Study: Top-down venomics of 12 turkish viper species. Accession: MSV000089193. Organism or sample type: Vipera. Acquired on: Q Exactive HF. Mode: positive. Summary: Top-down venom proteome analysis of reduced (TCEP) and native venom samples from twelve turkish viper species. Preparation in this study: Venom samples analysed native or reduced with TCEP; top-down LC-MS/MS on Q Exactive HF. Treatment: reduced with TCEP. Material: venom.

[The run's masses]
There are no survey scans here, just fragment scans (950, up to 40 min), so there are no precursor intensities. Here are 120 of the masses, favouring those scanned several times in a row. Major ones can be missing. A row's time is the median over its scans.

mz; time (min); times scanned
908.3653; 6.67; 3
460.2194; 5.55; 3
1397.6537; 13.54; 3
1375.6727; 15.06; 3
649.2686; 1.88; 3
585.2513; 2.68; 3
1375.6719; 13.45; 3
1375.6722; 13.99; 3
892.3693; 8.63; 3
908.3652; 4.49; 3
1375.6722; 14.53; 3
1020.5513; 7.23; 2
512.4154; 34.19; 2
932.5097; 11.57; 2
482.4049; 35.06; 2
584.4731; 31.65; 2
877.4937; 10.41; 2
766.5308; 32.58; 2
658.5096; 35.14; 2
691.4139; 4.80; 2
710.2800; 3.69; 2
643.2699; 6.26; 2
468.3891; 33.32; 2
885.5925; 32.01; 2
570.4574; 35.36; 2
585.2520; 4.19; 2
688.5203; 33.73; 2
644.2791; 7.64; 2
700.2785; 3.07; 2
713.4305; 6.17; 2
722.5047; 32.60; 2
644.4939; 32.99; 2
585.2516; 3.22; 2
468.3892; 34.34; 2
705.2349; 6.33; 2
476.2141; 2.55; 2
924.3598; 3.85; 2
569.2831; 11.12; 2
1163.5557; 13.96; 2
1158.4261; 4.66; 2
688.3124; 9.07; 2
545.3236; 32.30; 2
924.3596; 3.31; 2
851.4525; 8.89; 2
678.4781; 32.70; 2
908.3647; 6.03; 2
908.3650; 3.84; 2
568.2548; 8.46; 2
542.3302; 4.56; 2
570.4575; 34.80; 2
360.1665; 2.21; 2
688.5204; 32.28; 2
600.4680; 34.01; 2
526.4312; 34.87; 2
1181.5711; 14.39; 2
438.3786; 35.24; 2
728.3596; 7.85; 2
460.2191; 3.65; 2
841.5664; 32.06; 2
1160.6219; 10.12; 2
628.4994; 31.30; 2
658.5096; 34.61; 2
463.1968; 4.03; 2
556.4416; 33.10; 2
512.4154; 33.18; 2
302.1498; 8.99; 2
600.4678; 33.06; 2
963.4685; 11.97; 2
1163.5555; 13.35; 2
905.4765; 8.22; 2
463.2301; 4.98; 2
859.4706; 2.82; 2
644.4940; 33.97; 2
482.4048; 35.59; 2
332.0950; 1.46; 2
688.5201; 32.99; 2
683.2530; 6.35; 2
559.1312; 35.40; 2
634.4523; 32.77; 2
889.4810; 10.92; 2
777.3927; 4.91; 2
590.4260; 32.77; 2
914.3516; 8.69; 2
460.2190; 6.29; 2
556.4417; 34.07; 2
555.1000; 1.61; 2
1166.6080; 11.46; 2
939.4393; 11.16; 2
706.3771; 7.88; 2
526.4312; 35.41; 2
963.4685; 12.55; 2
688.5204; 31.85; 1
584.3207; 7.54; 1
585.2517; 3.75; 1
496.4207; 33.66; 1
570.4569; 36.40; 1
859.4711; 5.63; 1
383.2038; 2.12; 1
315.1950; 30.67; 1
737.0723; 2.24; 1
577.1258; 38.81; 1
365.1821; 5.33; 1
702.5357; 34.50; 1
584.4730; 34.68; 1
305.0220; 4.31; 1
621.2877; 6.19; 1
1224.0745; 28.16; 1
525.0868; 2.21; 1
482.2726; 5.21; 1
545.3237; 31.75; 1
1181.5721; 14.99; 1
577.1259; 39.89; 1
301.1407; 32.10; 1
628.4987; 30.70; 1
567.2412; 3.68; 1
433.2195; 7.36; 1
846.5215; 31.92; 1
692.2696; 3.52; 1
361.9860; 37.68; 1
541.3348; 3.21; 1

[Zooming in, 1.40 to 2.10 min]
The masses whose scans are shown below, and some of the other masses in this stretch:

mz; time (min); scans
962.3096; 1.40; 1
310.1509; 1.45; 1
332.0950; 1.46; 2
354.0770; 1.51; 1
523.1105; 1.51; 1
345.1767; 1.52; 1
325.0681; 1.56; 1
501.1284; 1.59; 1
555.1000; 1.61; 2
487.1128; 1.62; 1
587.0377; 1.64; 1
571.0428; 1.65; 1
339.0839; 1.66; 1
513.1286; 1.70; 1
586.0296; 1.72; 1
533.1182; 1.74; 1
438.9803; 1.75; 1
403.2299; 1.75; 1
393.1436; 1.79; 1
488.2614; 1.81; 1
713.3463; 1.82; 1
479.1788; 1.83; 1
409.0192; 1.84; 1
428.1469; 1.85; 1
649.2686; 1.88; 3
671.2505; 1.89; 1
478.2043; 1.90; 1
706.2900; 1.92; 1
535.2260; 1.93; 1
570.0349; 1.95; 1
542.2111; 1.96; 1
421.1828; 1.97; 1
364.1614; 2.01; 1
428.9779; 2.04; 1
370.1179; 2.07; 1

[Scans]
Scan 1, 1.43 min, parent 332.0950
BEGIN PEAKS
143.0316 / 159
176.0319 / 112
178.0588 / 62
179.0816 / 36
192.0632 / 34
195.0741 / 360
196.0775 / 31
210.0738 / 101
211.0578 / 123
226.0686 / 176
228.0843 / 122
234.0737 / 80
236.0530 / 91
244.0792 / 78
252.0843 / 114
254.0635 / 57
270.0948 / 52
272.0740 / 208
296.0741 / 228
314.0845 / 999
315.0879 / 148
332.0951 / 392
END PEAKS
Putatively N-acetylneuraminate (C11H19NO9, [M+Na]+): CC(O)=NC1C(O)CC(O)(C(=O)O)OC1C(O)C(O)CO. Compound class: Organic oxygen compounds > Organooxygen compounds.
Peak assignments: m/z 143.0316 C4H8NaO4+; m/z 192.0632 C8H11NNaO3+; m/z 210.0738 C8H13NNaO4+; m/z 211.0578 C8H12NaO5+; m/z 226.0686 C8H13NNaO5+; m/z 228.0843 C8H15NNaO5+; m/z 244.0792 C8H15NNaO6+ (loss of C3H4O3); m/z 252.0843 C10H15NNaO5+ (loss of CH4O4); m/z 254.0635 C9H13NNaO6+ (loss of C2H6O3); m/z 270.0948 C10H17NNaO6+ (loss of CH2O3); m/z 272.0740 C9H15NNaO7+ (loss of C2H4O2); m/z 314.0845 C11H17NNaO8+ (loss of H2O); m/z 332.0951 C11H19NNaO9+ precursor

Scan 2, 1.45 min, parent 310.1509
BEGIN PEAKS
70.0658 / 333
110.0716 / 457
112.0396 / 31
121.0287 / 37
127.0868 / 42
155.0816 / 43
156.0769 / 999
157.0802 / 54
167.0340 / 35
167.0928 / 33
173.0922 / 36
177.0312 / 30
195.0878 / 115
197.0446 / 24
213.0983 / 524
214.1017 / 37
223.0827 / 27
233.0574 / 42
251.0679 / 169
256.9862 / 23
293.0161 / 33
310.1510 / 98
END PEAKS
[M+H]+ of C13H19N5O4; a weak lead is O=C(CNC(=O)C1CCCN1)NC(Cc1cnc[nH]1)C(=O)O or something close to it. Estimated probability 0.52. Class: Polypeptides.
Possible structures for C13H19N5O4 [M+H]+ (probability): O=C(CNC(=O)C1CCCN1)NC(Cc1cnc[nH]1)C(=O)O, p=39%; not listed, p=61%
Peak assignments: m/z 70.0658 C4H8N+; m/z 110.0716 C5H8N3+; m/z 127.0868 C6H11N2O+; m/z 155.0816 C7H11N2O2+; m/z 156.0769 C6H10N3O2+; m/z 195.0878 C8H11N4O2+; m/z 213.0983 C8H13N4O3+ (loss of C5H7NO); m/z 310.1510 C13H20N5O4+ precursor

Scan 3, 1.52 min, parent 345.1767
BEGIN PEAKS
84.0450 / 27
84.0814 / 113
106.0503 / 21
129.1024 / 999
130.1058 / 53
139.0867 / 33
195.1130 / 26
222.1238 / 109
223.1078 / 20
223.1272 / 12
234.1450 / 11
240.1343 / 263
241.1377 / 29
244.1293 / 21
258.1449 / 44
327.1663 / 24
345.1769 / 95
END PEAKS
Likely formula C14H24N4O6 ([M+H]+, ion C14H25N4O6+). Estimated probability 0.89.
Possible structures (probability): NCCCCC(NC(=O)C1CCC(=O)N1)C(=O)NC(CO)C(=O)O as [M+H]+, p=45%; Glu-Lys-Ser, NCCCCC(NC(=O)C(N)CCC(=O)O)C(=O)NC(CO)C(=O)O as [M+H-H2O]+, p=24%; not listed, p=31%
Peak assignments: m/z 84.0814 C5H10N+; m/z 129.1024 C6H13N2O+; m/z 222.1238 C11H16N3O2+; m/z 240.1343 C11H18N3O3+; m/z 258.1449 C11H20N3O4+ (loss of C3H5NO2); m/z 345.1769 C14H25N4O6+ precursor

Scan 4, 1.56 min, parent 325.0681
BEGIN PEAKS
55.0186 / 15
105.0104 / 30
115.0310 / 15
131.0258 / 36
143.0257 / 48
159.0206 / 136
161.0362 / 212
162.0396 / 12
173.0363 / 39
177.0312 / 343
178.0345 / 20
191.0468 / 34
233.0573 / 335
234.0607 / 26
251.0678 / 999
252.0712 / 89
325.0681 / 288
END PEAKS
Precursor loses C2H2O3 to 251.0678. Ranked ion formulas (unconfirmed): C11H18O9P+, score 0.82. If right, neutral C11H17O9P, [M+H]+. Assuming C11H18O9P+: fragments: 251.0678 C9H16O6P+, 233.0573 C9H14O5P+, 177.0312 C6H10O4P+, 161.0362 C6H10O3P+, 159.0206 C6H8O3P+.

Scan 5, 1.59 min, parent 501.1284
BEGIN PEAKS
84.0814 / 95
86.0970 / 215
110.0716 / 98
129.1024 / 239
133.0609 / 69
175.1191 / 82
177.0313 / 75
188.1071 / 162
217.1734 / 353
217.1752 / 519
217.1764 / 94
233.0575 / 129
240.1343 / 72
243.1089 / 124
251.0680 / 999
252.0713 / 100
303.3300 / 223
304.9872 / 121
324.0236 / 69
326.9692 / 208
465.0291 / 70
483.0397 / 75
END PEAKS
Possibly a dimer of the ion at 251.0680. Small ions: 129.1024 C6H13N2O+, 110.0716 C5H8N3+, 86.0970 C5H12N+, 84.0814 C5H10N+. Often a marker: 86.0970 (leucine or isoleucine immonium); isomers are possible.

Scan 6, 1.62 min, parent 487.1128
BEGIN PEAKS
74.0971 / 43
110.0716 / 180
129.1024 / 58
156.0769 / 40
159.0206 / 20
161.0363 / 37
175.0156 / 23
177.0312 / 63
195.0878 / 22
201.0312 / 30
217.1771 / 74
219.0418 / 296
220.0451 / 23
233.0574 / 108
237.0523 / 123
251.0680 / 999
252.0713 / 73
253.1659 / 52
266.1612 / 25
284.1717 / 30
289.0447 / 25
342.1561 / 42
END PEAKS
Small ions: 129.1024 C6H13N2O+, 110.0716 C5H8N3+. Often a marker: 110.0716 (histidine immonium); isomers are possible.

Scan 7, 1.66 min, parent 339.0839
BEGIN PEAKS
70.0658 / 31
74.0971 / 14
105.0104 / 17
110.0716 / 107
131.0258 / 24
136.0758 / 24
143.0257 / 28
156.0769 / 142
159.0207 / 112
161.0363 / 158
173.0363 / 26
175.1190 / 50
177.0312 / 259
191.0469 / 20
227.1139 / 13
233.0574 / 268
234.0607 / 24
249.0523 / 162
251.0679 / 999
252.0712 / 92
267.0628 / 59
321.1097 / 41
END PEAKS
Precursor loses C6H10O5 to 177.0312, C6H12O6 to 159.0207. Small ions: 156.0769 C6H10N3O2+, 110.0716 C5H8N3+.

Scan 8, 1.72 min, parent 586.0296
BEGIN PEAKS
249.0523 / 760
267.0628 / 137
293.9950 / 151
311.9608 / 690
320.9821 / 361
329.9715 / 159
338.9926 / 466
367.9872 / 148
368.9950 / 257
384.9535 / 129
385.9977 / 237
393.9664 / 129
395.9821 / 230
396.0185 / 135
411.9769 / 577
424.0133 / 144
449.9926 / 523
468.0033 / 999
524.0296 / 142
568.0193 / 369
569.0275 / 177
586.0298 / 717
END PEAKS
Precursor loses H2O to 568.0193. Ranked ion formulas (unconfirmed): C14H21NO22P+, score 0.14; C19H17NNaO19+, score 0.12.

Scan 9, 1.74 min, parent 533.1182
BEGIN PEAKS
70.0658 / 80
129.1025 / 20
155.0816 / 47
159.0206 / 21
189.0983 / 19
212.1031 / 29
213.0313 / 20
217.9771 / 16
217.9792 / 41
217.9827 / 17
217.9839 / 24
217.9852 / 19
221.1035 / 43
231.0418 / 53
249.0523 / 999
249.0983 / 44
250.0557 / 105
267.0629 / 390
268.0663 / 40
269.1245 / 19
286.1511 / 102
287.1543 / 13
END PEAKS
Small ions: 70.0658 C4H8N+. Ranked ion formulas (unconfirmed): C19H25N4O12S+, score 0.12.

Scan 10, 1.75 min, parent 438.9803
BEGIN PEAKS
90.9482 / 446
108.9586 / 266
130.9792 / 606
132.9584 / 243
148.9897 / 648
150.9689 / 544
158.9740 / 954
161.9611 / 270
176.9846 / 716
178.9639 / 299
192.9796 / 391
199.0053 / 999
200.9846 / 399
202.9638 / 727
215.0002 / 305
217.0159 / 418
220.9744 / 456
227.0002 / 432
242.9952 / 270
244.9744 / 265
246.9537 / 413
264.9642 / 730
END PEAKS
Likely inorganic or metal-containing ion. Estimated probability 0.80.

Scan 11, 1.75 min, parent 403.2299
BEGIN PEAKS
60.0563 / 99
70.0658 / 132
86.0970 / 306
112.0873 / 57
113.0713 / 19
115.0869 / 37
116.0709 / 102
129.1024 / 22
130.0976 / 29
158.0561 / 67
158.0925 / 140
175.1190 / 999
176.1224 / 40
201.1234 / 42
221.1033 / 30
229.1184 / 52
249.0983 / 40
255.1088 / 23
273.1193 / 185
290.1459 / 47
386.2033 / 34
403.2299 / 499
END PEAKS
[M+H]+ of C16H30N6O6; a weak lead is Asp-Ile-Arg, CCC(C)C(NC(=O)C(N)CC(=O)O)C(=O)NC(CCCN=C(N)N)C(=O)O or something close to it. Estimated probability 0.51. Class: Polypeptides.
Peak assignments: m/z 70.0658 C4H8N+; m/z 86.0970 C5H12N+; m/z 112.0873 C5H10N3+; m/z 116.0709 C5H10NO2+; m/z 158.0561 C5H8N3O3+; m/z 158.0925 C6H12N3O2+; m/z 175.1190 C6H15N4O2+; m/z 201.1234 C9H17N2O3+; m/z 229.1184 C10H17N2O4+; m/z 273.1193 C10H17N4O5+; m/z 290.1459 C10H20N5O5+; m/z 403.2299 C16H31N6O6+ precursor

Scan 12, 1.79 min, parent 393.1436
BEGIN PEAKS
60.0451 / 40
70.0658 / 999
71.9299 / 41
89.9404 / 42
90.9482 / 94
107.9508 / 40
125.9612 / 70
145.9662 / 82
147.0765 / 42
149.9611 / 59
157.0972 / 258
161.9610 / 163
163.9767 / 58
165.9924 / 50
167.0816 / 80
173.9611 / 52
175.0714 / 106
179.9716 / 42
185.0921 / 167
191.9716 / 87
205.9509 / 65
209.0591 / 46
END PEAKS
Likely formula C14H24N4O7S ([M+H]+, ion C14H25N4O7S+). Estimated probability 0.73.
Possible structures for C14H24N4O7S [M+H]+ (probability): O=C(O)C(CS)NC(=O)C(CO)NC(=O)C(CO)NC(=O)C1CCCN1 (in silico), p=8%; O=C(O)C(CO)NC(=O)C(CS)NC(=O)C(CO)NC(=O)C1CCCN1 (in silico), p=4%; not listed, p=88%
Peak assignments: m/z 60.0451 C2H6NO+; m/z 70.0658 C4H8N+; m/z 147.0765 C5H11N2O3+; m/z 157.0972 C7H13N2O2+; m/z 167.0816 C8H11N2O2+; m/z 173.9611 C3N3O4S+; m/z 175.0714 C6H11N2O4+; m/z 185.0921 C8H13N2O3+; m/z 191.9716 C3H2N3O5S+; m/z 205.9509 C3N3O6S+; m/z 209.0591 C6H13N2O4S+

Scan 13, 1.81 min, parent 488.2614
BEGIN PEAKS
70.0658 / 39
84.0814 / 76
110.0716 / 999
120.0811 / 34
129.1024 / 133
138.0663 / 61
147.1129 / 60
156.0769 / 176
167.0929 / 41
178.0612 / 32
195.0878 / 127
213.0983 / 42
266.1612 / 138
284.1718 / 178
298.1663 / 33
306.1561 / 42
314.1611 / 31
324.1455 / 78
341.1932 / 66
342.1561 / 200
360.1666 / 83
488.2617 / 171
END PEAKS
Likely formula C23H33N7O5 ([M+H]+, ion C23H34N7O5+). Estimated probability 0.73. Class: Polypeptides.
Peak assignments: m/z 84.0814 C5H10N+; m/z 110.0716 C5H8N3+; m/z 129.1024 C6H13N2O+; m/z 138.0663 C6H8N3O+; m/z 147.1129 C6H15N2O2+; m/z 156.0769 C6H10N3O2+; m/z 195.0878 C8H11N4O2+; m/z 213.0983 C8H13N4O3+; m/z 266.1612 C12H20N5O2+; m/z 284.1718 C12H22N5O3+; m/z 306.1561 C14H20N5O3+; m/z 324.1455 C17H18N5O2+; m/z 341.1932 C14H25N6O4+; m/z 342.1561 C17H20N5O3+; m/z 360.1666 C17H22N5O4+; m/z 488.2617 C23H34N7O5+ precursor

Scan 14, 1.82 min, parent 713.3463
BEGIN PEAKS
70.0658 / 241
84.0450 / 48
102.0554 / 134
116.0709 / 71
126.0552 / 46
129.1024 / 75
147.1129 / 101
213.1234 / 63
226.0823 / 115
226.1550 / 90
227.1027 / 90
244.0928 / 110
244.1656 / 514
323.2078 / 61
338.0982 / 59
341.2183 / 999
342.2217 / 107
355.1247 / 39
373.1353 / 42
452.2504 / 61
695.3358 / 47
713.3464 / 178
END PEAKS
Small ions: 147.1129 C6H15N2O2+, 129.1024 C6H13N2O+, 116.0709 C5H10NO2+, 102.0554 C4H8NO2+, 70.0658 C4H8N+. Often a marker: 70.0658 (proline immonium); isomers are possible.

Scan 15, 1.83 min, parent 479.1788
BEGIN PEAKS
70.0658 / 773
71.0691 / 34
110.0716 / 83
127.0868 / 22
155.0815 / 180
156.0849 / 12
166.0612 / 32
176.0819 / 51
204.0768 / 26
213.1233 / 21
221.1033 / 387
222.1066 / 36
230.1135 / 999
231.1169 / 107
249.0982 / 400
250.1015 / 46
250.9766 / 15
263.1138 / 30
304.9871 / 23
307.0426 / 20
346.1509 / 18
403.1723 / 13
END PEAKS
Small ions: 110.0716 C5H8N3+, 70.0658 C4H8N+. Often a marker: 70.0658 (proline immonium); isomers are possible.

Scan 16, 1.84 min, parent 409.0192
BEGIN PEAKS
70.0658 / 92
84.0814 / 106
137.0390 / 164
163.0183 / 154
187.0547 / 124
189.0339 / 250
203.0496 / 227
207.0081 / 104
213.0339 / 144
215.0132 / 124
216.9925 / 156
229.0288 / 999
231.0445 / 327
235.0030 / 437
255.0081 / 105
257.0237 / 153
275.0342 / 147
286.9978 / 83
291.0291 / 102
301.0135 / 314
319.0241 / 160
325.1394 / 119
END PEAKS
Likely metal adduct ion. Estimated probability 0.76.

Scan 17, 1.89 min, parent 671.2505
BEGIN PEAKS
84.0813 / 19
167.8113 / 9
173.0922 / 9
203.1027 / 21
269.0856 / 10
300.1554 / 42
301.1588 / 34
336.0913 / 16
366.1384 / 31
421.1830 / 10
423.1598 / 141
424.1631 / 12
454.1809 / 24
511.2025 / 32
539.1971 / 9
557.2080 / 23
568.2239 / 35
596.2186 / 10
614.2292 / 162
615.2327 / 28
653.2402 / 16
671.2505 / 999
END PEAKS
Likely formula C26H36N10O10 ([M+Na]+, ion C26H36N10NaO10+). Estimated probability 0.90. Class: Polypeptides. Another ion of the same compound would help confirm this.
Peak assignments: m/z 84.0813 C5H10N+; m/z 173.0922 C7H13N2O3+; m/z 568.2239 C23H31N9NaO7+; m/z 596.2186 C24H31N9NaO8+ (loss of C2H5NO2); m/z 614.2292 C24H33N9NaO9+ (loss of C2H3NO); m/z 653.2402 C26H34N10NaO9+ (loss of H2O); m/z 671.2505 C26H36N10NaO10+ precursor

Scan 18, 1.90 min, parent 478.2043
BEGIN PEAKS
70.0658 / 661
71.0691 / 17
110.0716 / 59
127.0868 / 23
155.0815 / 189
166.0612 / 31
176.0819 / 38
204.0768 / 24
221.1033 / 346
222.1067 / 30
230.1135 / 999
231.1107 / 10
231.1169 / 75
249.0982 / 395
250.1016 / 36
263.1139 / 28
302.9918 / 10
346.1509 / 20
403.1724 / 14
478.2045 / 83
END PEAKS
The ion is C20H28N7O7+. Estimated probability 1.00. Class: Polypeptides.
Peak assignments: m/z 70.0658 C4H8N+; m/z 110.0716 C5H8N3+; m/z 155.0815 C7H11N2O2+; m/z 230.1135 C9H16N3O4+; m/z 478.2045 C20H28N7O7+ precursor

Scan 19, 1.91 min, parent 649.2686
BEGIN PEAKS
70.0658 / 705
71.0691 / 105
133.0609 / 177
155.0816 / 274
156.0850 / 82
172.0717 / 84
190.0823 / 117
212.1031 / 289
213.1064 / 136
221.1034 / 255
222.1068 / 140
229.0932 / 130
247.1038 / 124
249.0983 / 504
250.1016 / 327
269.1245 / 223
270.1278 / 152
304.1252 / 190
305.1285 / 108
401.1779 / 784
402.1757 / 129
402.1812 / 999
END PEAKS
Appears at about the same time as scan 17, and together they fit one molecule, C26H36N10O10, as [M+Na]+ there and [M+H]+ here. The ion is then C26H37N10O10+.
Possible structures for C26H36N10O10 [M+H]+ (probability): O=C(O)CNC(=O)CNC(=O)CNC(=O)CNC(=O)CNC(=O)C1CCCN1C(=O)C(Cc1cnc[nH]1)NC(=O)C1CCC(=O)N1 (in silico), p=14%; not listed, p=86%
Peak assignments: m/z 70.0658 C4H8N+; m/z 133.0609 C4H9N2O3+; m/z 155.0816 C7H11N2O2+; m/z 172.0717 C6H10N3O3+; m/z 190.0823 C6H12N3O4+; m/z 212.1031 C9H14N3O3+; m/z 247.1038 C8H15N4O5+

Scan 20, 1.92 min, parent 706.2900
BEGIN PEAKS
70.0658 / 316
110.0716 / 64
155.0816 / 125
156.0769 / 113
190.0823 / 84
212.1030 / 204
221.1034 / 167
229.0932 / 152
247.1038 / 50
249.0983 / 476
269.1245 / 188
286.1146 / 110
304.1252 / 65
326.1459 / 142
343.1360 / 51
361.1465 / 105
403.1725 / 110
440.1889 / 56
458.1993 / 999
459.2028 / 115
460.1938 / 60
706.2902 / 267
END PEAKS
Small ions: 156.0769 C6H10N3O2+, 110.0716 C5H8N3+, 70.0658 C4H8N+. Often a marker: 70.0658 (proline immonium); isomers are possible. Ranked ion formulas (unconfirmed): C36H44N5O8S+, score 0.09.

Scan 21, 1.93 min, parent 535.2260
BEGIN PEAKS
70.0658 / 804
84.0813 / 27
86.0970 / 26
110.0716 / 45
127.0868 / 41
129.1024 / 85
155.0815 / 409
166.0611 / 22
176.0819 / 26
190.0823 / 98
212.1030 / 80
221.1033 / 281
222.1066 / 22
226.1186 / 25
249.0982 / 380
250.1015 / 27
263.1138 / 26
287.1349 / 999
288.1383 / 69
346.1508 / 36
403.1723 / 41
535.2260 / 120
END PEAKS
Likely formula C22H30N8O8 ([M+H]+, ion C22H31N8O8+). Estimated probability 0.99. Class: Polypeptides.
Possible structures for C22H30N8O8 [M+H]+ (probability): O=C(O)CNC(=O)CNC(=O)CNC(=O)C1CCCN1C(=O)C(Cc1cnc[nH]1)NC(=O)C1CCC(=O)N1 (in silico), p=12%; not listed, p=88%
Peak assignments: m/z 70.0658 C4H8N+; m/z 110.0716 C5H8N3+; m/z 127.0868 C6H11N2O+; m/z 129.1024 C6H13N2O+; m/z 155.0815 C7H11N2O2+; m/z 190.0823 C6H12N3O4+; m/z 212.1030 C9H14N3O3+; m/z 403.1723 C18H23N6O5+; m/z 535.2260 C22H31N8O8+ precursor

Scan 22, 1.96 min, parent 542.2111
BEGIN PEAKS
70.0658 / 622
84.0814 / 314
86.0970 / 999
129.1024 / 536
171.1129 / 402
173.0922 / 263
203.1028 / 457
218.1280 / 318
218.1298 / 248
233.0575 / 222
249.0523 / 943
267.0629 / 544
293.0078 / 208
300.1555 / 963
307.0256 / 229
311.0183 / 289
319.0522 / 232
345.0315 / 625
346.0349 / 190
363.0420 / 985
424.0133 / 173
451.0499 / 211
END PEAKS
Small ions: 173.0922 C7H13N2O3+, 129.1024 C6H13N2O+, 86.0970 C5H12N+, 84.0814 C5H10N+, 70.0658 C4H8N+. Often a marker: 86.0970 (leucine or isoleucine immonium), 84.0814 (lysine or pipecolate immonium), 70.0658 (proline immonium); isomers are possible.

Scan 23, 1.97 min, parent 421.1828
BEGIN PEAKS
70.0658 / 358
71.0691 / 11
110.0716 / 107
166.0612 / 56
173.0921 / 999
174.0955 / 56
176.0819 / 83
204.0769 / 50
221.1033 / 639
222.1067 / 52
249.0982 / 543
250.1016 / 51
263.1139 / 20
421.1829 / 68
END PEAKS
[M+H]+ of C18H24N6O6; a weak lead is O=C(O)CNC(=O)C1CCCN1C(=O)C(Cc1cnc[nH]1)NC(=O)C1CCC(=O)N1 or something close to it. Estimated probability 0.59.
Peak assignments: m/z 70.0658 C4H8N+; m/z 110.0716 C5H8N3+; m/z 166.0612 C7H8N3O2+; m/z 173.0921 C7H13N2O3+; m/z 176.0819 C9H10N3O+; m/z 204.0769 C10H10N3O2+; m/z 249.0982 C11H13N4O3+; m/z 421.1829 C18H25N6O6+ precursor

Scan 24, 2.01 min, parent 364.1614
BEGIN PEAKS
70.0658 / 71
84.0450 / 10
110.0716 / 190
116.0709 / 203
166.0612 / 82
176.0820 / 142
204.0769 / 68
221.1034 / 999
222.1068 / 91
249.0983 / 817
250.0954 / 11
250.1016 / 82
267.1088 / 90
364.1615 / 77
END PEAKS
[M+H]+ of Pglu-his-pro (C16H21N5O5); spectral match. c1(CC(NC(=O)C2CCC(=O)N2)C(=O)N2CCCC2C(=O)O)cnc[nH]1 Regioisomers cannot be ruled out by MS2.
Peak assignments: m/z 70.0658 C4H8N+ pyrrolinium (proline/pyrrolidine immonium); m/z 84.0450 C4H6NO+ (piece *C1CCC(=O)N1); m/z 110.0716 C5H8N3+ histidine immonium; m/z 116.0709 C5H10NO2+; m/z 166.0612 C7H8N3O2+; m/z 176.0820 C9H10N3O+; m/z 204.0769 C10H10N3O2+; m/z 221.1034 C10H13N4O2+ (piece *C(Cc1cnc[nH]1)NC(=O)C1CCC(=O)N1); m/z 249.0983 C11H13N4O3+; m/z 267.1088 C11H15N4O4+ (loss of C5H7NO); m/z 364.1615 C16H22N5O5+ precursor

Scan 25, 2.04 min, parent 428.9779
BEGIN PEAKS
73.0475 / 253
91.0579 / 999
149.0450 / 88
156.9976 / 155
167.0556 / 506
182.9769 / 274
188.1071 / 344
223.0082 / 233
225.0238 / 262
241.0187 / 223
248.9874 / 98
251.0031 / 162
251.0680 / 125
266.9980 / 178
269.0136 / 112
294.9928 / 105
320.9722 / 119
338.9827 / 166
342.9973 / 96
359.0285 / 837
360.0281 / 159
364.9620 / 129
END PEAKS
Precursor loses CH2O2 + H2O to 364.9620. Small ions: 149.0450 C5H9O5+.

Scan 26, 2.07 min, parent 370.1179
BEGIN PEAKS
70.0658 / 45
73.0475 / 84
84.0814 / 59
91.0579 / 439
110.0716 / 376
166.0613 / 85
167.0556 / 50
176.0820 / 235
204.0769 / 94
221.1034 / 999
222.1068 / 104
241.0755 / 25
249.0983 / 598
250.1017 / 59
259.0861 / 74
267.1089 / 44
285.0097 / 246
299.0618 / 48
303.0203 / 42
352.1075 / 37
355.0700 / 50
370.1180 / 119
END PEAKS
The ion is C14H20N5O5S+. Estimated probability 0.96.
Possible structures (probability): NC(CCC(=O)O)C(=O)NC(Cc1cnc[nH]1)C(=O)NC(CS)C(=O)O as [M+H-H2O]+, p=22%; O=C1CCC(C(=O)NC(Cc2cnc[nH]2)C(=O)NC(CS)C(=O)O)N1 as [M+H]+ (in silico), p=13%; not listed, p=65%
Peak assignments: m/z 70.0658 C4H8N+; m/z 84.0814 C5H10N+; m/z 91.0579 C4H11S+; m/z 110.0716 C5H8N3+; m/z 166.0613 C7H8N3O2+; m/z 176.0820 C9H10N3O+; m/z 204.0769 C10H10N3O2+; m/z 221.1034 C10H13N4O2+; m/z 249.0983 C11H13N4O3+; m/z 259.0861 C9H15N4O3S+; m/z 267.1089 C11H15N4O4+; m/z 299.0618 C14H11N4O2S+; m/z 370.1180 C14H20N5O5S+ precursor

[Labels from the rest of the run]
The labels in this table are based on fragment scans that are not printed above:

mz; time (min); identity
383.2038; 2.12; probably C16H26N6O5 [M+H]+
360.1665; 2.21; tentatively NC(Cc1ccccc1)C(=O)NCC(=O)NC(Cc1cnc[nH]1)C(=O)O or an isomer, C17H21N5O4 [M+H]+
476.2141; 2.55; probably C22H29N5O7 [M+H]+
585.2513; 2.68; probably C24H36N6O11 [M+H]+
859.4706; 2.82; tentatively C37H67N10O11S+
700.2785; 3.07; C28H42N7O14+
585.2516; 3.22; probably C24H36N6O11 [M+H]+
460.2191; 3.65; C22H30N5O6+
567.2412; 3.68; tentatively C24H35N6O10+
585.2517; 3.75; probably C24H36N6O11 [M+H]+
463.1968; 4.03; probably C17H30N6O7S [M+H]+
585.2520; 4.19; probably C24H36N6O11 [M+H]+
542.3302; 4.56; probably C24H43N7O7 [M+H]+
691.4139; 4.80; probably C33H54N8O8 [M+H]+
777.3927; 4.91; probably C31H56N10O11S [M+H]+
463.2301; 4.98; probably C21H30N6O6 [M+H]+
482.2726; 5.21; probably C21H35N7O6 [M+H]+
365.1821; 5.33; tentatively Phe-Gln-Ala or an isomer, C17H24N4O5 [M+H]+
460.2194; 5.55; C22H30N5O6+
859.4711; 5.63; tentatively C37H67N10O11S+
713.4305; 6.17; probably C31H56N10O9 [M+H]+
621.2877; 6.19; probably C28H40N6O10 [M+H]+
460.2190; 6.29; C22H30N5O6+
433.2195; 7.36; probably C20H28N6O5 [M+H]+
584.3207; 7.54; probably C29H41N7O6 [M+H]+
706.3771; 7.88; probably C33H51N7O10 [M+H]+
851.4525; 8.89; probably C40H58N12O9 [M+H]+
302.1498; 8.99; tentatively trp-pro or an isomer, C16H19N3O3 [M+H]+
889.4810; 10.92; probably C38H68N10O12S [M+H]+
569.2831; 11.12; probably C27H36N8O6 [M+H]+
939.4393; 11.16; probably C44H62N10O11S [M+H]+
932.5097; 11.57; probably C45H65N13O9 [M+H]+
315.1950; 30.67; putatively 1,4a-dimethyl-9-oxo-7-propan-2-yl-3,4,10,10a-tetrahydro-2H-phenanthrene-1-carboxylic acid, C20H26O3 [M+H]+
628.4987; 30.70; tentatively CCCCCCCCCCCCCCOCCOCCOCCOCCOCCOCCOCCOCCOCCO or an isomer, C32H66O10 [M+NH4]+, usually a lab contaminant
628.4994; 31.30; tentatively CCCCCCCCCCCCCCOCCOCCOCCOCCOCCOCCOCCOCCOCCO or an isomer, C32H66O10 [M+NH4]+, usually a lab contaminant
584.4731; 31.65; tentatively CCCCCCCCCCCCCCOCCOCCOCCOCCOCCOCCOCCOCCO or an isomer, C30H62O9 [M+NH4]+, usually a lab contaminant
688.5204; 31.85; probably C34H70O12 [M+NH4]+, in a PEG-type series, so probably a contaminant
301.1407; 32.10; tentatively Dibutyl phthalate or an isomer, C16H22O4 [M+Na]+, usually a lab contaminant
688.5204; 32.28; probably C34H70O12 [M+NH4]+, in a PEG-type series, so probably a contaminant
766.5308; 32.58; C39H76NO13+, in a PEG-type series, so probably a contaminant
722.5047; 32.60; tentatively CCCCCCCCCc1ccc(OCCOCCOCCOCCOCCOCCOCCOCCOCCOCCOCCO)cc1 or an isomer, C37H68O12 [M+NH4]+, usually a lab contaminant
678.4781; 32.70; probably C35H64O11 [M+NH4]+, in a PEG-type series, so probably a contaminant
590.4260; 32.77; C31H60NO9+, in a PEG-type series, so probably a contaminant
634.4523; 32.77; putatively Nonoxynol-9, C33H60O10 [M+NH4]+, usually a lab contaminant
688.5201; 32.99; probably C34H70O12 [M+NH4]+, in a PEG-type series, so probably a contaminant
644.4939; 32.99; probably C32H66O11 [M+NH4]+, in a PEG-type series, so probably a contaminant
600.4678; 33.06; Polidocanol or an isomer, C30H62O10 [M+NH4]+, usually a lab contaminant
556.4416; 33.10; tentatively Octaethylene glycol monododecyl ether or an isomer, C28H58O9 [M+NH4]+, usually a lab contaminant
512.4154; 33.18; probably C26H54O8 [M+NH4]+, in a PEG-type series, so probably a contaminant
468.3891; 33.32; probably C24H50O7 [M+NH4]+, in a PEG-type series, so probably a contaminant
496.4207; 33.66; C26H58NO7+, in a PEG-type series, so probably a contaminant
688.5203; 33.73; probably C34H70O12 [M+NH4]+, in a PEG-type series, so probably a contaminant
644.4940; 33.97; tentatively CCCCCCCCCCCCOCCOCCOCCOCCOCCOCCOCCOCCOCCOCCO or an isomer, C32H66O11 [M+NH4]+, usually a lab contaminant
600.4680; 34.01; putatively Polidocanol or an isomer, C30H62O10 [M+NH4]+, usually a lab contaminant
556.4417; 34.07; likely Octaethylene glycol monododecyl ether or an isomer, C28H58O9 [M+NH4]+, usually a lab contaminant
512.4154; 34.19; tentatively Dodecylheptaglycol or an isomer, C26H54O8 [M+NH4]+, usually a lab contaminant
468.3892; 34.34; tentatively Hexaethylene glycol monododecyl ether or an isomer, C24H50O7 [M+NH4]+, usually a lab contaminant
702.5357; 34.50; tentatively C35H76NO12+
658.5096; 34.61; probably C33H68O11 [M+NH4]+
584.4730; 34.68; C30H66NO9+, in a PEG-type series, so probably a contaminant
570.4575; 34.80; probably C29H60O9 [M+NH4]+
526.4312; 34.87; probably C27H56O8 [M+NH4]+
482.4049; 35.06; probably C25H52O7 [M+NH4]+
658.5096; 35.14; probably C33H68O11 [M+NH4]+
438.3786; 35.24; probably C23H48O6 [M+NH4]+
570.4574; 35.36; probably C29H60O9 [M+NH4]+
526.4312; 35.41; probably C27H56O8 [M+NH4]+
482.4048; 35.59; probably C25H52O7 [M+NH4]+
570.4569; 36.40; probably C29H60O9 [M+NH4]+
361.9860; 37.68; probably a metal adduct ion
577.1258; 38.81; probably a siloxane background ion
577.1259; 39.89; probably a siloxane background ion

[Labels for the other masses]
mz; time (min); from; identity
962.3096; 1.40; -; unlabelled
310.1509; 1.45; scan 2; tentatively O=C(CNC(=O)C1CCCN1)NC(Cc1cnc[nH]1)C(=O)O or an isomer, C13H19N5O4 [M+H]+
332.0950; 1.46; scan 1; putatively N-acetylneuraminate, C11H19NO9 [M+Na]+
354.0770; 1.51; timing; probably [M+2Na-H]+ of the molecule that gives 332.0950 (putatively N-acetylneuraminate)
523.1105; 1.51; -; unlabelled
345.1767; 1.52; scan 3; probably C14H24N4O6 [M+H]+
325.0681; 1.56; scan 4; unlabelled
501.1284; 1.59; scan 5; unlabelled
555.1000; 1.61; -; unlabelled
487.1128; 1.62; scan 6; unlabelled
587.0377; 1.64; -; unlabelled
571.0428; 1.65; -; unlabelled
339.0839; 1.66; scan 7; unlabelled
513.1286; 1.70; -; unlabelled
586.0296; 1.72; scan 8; unlabelled
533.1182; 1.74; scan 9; unlabelled
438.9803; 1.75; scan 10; probably an inorganic or metal-containing ion
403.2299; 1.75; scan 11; tentatively Asp-Ile-Arg or an isomer, C16H30N6O6 [M+H]+
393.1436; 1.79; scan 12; probably C14H24N4O7S [M+H]+
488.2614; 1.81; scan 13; probably C23H33N7O5 [M+H]+
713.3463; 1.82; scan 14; unlabelled
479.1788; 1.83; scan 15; unlabelled
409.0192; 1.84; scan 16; probably a metal adduct ion
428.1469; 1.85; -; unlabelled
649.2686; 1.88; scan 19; probably C26H36N10O10 [M+H]+
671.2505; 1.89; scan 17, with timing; probably [M+Na]+ of the molecule that gives 649.2686 (C26H36N10O10)
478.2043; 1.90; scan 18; C20H28N7O7+
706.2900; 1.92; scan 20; unlabelled
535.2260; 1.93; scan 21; probably C22H30N8O8 [M+H]+
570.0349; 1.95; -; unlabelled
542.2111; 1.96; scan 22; unlabelled
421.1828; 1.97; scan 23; tentatively O=C(O)CNC(=O)C1CCCN1C(=O)C(Cc1cnc[nH]1)NC(=O)C1CCC(=O)N1 or an isomer, C18H24N6O6 [M+H]+
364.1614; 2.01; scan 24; putatively Pglu-his-pro, C16H21N5O5 [M+H]+
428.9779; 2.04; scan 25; unlabelled
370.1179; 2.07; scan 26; C14H20N5O5S+
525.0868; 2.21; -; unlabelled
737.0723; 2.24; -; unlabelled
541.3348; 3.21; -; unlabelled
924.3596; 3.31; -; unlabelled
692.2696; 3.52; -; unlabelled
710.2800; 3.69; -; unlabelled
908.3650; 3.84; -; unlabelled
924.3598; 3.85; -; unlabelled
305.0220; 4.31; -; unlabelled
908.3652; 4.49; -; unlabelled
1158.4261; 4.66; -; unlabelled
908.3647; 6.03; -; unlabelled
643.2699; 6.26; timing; probably [M+Na]+ of the molecule that gives 621.2877 (C28H40N6O10)
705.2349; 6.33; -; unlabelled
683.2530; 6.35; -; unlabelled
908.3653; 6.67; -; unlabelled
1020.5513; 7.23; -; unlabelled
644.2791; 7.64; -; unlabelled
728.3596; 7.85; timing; probably [M+Na]+ of the molecule that gives 706.3771 (C33H51N7O10)
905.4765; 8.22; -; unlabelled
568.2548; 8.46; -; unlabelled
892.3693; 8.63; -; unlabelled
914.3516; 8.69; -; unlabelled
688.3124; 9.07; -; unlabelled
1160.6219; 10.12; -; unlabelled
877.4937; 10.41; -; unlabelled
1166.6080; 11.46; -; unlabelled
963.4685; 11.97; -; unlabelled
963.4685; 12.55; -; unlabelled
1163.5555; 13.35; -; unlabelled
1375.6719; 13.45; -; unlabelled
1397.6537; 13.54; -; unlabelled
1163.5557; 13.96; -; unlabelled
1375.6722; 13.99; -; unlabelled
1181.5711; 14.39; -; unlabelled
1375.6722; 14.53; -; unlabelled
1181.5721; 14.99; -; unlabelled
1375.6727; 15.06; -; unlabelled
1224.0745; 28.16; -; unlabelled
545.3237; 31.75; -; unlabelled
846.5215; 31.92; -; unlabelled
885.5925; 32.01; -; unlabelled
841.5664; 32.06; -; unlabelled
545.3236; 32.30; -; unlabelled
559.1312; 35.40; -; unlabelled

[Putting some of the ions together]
- At 1.46 min, 2 masses probably come from one molecule, putatively N-acetylneuraminate (C11H19NO9): 332.0950 [M+Na]+ and 354.0770 [M+2Na-H]+.
- At 1.88 min, 2 masses probably come from one molecule, C26H36N10O10: 649.2686 [M+H]+ and 671.2505 [M+Na]+.
- At 6.19 min, 2 masses probably come from one molecule, C28H40N6O10: 621.2877 [M+H]+ and 643.2699 [M+Na]+.
- At 7.88 min, 2 masses probably come from one molecule, C33H51N7O10: 706.3771 [M+H]+ and 728.3596 [M+Na]+.